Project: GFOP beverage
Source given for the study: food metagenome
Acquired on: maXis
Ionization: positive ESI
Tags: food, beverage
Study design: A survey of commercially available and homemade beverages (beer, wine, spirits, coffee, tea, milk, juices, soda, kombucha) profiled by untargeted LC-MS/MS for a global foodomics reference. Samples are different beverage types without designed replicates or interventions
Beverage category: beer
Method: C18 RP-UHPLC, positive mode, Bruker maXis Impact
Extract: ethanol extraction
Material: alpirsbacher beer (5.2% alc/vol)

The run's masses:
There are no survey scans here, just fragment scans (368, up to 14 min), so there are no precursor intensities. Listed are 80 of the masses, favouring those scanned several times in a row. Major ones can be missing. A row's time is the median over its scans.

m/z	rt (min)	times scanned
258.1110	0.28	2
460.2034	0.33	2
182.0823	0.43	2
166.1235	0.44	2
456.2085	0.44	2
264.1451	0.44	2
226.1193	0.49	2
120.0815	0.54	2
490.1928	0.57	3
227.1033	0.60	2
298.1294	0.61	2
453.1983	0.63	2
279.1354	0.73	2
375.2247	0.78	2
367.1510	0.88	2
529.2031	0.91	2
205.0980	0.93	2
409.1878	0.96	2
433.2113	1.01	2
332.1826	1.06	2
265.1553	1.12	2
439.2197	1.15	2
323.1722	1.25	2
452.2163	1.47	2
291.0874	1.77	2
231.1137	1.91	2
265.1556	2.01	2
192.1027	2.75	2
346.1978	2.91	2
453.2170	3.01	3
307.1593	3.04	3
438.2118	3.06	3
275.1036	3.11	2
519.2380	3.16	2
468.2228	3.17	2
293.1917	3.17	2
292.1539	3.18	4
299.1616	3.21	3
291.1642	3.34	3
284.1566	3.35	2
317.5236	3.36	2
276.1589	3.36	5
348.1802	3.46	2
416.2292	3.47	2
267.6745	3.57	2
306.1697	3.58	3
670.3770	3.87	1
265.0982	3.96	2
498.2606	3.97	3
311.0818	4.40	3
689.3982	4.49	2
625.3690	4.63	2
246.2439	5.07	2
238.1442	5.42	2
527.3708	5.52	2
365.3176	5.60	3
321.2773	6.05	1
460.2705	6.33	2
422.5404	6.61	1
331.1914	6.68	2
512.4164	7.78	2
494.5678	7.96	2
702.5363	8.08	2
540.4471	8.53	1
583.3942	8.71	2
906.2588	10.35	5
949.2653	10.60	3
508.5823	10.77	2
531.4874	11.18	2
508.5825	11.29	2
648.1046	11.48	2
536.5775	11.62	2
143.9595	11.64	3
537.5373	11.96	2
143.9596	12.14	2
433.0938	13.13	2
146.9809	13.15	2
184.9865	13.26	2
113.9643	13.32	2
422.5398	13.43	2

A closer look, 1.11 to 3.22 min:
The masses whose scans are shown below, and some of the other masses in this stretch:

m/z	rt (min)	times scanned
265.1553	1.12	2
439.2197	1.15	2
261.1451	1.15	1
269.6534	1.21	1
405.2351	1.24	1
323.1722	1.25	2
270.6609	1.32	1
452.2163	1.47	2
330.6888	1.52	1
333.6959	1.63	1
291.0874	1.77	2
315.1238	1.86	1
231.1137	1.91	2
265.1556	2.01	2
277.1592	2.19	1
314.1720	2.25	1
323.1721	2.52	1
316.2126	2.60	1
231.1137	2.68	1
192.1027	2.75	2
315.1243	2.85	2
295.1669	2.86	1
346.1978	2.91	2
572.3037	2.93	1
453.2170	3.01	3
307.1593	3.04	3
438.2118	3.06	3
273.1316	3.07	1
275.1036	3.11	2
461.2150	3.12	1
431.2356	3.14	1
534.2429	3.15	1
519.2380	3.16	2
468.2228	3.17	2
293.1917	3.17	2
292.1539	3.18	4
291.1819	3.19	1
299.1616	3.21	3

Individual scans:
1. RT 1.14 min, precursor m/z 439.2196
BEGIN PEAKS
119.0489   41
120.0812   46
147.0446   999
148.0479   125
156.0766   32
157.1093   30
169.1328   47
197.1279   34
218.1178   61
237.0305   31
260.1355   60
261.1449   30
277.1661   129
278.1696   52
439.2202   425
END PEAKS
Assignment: Likely formula C20H30N4O7 ([M+H]+, ion C20H31N4O7+).
Assigned peaks:
439.2202: C20H31N4O7+ precursor
218.1178: C13H16NO2+
147.0446: C9H7O2+
120.0812: C8H10N+
119.0489: C8H7O+
Possible structures for C20H30N4O7 [M+H]+ (probability):
N=C(N)NCCCCNC(=O)C=Cc1ccc(OC2OC(CO)C(O)C(O)C2O)cc1 (in silico) 20%
none of these 80%

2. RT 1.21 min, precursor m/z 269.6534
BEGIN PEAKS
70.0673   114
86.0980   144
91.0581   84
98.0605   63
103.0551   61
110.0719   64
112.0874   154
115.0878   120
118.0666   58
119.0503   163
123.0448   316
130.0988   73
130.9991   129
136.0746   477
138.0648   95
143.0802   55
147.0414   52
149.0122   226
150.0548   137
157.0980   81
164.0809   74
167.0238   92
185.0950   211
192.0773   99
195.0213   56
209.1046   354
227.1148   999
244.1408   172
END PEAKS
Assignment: Not annotated.

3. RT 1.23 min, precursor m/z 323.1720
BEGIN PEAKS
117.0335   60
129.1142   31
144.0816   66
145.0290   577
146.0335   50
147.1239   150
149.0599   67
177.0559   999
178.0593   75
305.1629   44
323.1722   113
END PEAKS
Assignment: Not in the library, but it fragments like Feruloyl agmatine (COc1cc(C=CC(=O)NCCCCN=C(N)N)ccc1O) offset by +15.9949 = +O. 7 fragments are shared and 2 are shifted. So [M+H]+ of C15H22N4O4. The link is tentative.
Assigned peaks:
323.1722: C15H23N4O4+ precursor
177.0559: C10H9O3+
149.0599: C9H9O2+
147.1239: C5H15N4O+
145.0290: C9H5O2+
117.0335: C8H5O+

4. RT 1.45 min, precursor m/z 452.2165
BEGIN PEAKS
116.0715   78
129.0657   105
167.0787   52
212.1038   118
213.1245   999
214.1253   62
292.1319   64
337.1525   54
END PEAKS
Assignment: Likely formula C20H29N5O7 ([M+H]+, ion C20H30N5O7+).
Assigned peaks:
337.1525: C15H21N4O5+
213.1245: C10H17N2O3+
212.1038: C9H14N3O3+
129.0657: C5H9N2O2+
116.0715: C5H10NO2+
Possible structures for C20H29N5O7 [M+H]+ (probability):
NC(=O)CCC(NC(=O)C1CCC(=O)N1)C(=O)N1CCCC1C(=O)N1CCCC1C(=O)O (in silico) 21%
none of these 79%

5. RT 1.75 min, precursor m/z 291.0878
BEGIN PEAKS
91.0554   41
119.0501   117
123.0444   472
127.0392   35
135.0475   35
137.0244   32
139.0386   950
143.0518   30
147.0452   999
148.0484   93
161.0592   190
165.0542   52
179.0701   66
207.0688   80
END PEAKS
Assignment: Neutral formula C15H14O6 ([M+H]+); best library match epicatechin, SMILES c1(O)cc(O)cc2c1CC(O)C(c1ccc(O)c(O)c1)O2. Could also be 3`,4,4`,5,7-Pentahydroxyflavan (Oc1cc(O)c2c(c1)OC(c1ccc(O)c(O)c1)CC2O). Compound class: Phenylpropanoids and polyketides / Flavonoids.
Assigned peaks:
147.0452: C9H7O2+
137.0244: C7H5O3+
127.0392: C6H7O3+
123.0444: C7H7O2+
119.0501: C8H7O+

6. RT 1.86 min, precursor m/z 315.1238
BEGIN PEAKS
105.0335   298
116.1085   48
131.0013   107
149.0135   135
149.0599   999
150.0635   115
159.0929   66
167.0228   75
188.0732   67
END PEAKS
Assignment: [M+H]+ of C18H18O5: Diethylene glycol dibenzoate, O=C(OCCOCCOC(=O)c1ccccc1)c1ccccc1, or an isomer much like it.
Assigned peaks:
149.0599: C9H9O2+
105.0335: C7H5O+
Possible structures for C18H18O5 [M+H]+ (probability):
Diethylene glycol dibenzoate, O=C(OCCOCCOC(=O)c1ccccc1)c1ccccc1 41%
none of these 59%

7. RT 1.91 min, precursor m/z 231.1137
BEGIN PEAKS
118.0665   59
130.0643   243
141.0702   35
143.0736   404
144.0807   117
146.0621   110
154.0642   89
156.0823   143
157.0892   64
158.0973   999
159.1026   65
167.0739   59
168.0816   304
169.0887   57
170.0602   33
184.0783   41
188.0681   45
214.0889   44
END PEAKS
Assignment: Level 2: Tetrahydroharman-3-carboxylic acid | C13H14N2O2 | [M+H]+ | CC1NC(C(=O)O)Cc2c1[nH]c1ccccc21.
Assigned peaks:
168.0816: C12H10N+ (CH5NO2 lost)
158.0973: C11H12N+ (C2H3NO2 lost)
156.0823: C11H10N+ (C2H5NO2 lost)
144.0807: C10H10N+ (C3H5NO2 lost)
143.0736: C10H9N+•
118.0665: C8H8N+

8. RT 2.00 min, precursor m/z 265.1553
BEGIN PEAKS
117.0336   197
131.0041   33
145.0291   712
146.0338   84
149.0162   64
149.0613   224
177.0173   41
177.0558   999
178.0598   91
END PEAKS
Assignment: Putatively Feruloylputrescine (C14H20N2O3, [M+H]+): COc1cc(C=CC(=O)NCCCCN)ccc1O.
Assigned peaks:
177.0558: C10H9O3+ feruloyl acylium
149.0613: C9H9O2+
145.0291: C9H5O2+
117.0336: C8H5O+

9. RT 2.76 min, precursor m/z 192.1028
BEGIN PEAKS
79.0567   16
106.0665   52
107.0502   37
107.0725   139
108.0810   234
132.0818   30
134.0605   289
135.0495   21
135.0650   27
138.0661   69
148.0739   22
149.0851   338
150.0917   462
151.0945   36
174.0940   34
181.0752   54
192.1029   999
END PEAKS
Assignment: Composition C11H14NO2+; not identified further.
Assigned peaks:
192.1029: C11H14NO2+ precursor
150.0917: C9H12NO+ (C2H2O lost)
149.0851: C9H11NO+•
134.0605: C8H8NO+ (C3H6O lost)
132.0818: C9H10N+ (C2H4O2 lost)
108.0810: C7H10N+ (C4H4O2 lost)
107.0725: C7H9N+•
107.0502: C7H7O+ (C4H7NO lost)
106.0665: C7H8N+ (C4H6O2 lost)

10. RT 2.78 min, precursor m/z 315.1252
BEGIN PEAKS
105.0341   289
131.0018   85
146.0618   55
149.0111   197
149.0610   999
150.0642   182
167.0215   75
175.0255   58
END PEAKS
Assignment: [M+H]+ of C18H18O5: Diethylene glycol dibenzoate, O=C(OCCOCCOC(=O)c1ccccc1)c1ccccc1, or an isomer much like it.
Assigned peaks:
149.0610: C9H9O2+
105.0341: C7H5O+
Possible structures for C18H18O5 [M+H]+ (probability):
Diethylene glycol dibenzoate, O=C(OCCOCCOC(=O)c1ccccc1)c1ccccc1 41%
none of these 59%

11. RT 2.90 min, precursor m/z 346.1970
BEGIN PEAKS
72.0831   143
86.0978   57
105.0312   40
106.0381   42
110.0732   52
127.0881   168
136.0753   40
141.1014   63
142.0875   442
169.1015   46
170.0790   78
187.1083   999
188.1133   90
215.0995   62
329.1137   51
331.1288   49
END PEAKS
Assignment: Ion formula probably C15H28N3O6+. The call may need more than this one scan.
Assigned peaks:
187.1083: C8H15N2O3+
169.1015: C13H13+
142.0875: C7H12NO2+
127.0881: C6H11N2O+
86.0978: C5H12N+

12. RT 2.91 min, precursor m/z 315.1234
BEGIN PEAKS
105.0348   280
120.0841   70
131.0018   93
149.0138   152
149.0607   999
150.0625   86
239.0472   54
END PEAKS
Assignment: [M+H]+ of C18H18O5: Diethylene glycol dibenzoate, O=C(OCCOCCOC(=O)c1ccccc1)c1ccccc1, or an isomer much like it.
Assigned peaks:
149.0607: C9H9O2+
105.0348: C7H5O+
Possible structures for C18H18O5 [M+H]+ (probability):
Diethylene glycol dibenzoate, O=C(OCCOCCOC(=O)c1ccccc1)c1ccccc1 41%
none of these 59%

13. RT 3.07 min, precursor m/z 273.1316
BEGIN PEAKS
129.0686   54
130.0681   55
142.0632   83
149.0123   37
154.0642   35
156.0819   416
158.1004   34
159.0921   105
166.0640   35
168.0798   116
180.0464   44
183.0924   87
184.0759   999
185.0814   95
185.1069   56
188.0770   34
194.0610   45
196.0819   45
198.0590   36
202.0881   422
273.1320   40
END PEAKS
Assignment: By mass alone: 159.0921 C10H11N2+.

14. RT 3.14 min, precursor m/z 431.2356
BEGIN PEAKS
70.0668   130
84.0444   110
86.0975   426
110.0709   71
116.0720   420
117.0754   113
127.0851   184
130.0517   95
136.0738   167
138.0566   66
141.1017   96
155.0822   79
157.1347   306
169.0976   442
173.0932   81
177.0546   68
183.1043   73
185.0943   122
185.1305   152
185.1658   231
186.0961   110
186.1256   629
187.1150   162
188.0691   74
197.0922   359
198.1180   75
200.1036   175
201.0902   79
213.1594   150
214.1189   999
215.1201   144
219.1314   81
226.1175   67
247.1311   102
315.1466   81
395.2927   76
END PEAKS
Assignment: By mass alone: 157.1347 C8H17N2O+, 116.0720 C5H10NO2+, 86.0975 C5H12N+, 84.0444 C4H6NO+. Often a marker: 86.0975 (leucine or isoleucine immonium); isomers are possible.

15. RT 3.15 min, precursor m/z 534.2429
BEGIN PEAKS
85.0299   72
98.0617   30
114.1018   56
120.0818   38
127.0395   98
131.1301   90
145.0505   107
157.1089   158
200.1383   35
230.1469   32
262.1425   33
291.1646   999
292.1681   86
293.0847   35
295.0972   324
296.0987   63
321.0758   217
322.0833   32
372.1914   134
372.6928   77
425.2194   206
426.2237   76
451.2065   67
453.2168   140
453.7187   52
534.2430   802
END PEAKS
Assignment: Mass differences fit C6H10O5 to 372.1914. By mass alone: 157.1089 C6H13N4O+, 131.1301 C5H15N4+.

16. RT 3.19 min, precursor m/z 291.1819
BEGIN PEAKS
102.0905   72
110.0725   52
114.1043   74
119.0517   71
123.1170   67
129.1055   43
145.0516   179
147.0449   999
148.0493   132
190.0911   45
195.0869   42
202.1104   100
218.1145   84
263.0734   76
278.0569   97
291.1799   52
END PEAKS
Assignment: Likely formula C15H22N4O2 ([M+H]+, ion C15H23N4O2+). Class: Cinnamic acids and derivatives.
Assigned peaks:
291.1799: C15H23N4O2+ precursor
202.1104: C12H14N2O+•
147.0449: C9H7O2+
145.0516: C7H5N4+
123.1170: C9H15+
110.0725: C5H8N3+
Possible structures for C15H22N4O2 [M+H]+ (probability):
N=C(N)NCCCCCNC(=O)C=Cc1ccc(O)cc1 (in silico) 12%
CN=C(N)NCCCCNC(=O)C=Cc1ccc(O)cc1 (in silico) 6%
none of these 82%

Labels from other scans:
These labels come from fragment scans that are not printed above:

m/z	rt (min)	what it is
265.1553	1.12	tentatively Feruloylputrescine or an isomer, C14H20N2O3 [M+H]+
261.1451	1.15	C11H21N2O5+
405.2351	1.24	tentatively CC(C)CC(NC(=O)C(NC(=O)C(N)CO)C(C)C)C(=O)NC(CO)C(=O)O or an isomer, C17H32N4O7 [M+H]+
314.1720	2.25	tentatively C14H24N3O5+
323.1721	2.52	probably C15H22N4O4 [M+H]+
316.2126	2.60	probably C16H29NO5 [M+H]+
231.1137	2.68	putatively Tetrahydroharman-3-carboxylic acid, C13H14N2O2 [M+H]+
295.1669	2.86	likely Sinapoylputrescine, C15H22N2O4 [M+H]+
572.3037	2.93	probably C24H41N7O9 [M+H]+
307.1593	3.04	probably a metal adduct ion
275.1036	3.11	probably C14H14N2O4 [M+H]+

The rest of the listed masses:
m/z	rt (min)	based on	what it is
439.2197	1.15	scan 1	probably C20H30N4O7 [M+H]+
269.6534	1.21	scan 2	no label
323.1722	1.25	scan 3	probably C15H22N4O4 [M+H]+
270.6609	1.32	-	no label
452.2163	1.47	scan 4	probably C20H29N5O7 [M+H]+
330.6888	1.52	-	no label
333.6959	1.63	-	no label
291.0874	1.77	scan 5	putatively epicatechin or an isomer, C15H14O6 [M+H]+
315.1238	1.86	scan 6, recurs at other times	Diethylene glycol dibenzoate or an isomer, C18H18O5 [M+H]+, usually a lab contaminant (perhaps background, or a peak's tail)
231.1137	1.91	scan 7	putatively Tetrahydroharman-3-carboxylic acid, C13H14N2O2 [M+H]+
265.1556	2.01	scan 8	putatively Feruloylputrescine, C14H20N2O3 [M+H]+
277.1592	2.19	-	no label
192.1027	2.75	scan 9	C11H14NO2+
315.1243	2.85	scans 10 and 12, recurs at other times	Diethylene glycol dibenzoate or an isomer, C18H18O5 [M+H]+, usually a lab contaminant (perhaps background, or a peak's tail)
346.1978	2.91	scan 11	tentatively C15H28N3O6+
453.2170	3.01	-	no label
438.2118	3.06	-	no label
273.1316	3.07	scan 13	no label
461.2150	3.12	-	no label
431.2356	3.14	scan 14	no label
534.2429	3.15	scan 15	no label
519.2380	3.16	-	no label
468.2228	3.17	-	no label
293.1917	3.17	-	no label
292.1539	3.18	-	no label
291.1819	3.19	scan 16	probably C15H22N4O2 [M+H]+
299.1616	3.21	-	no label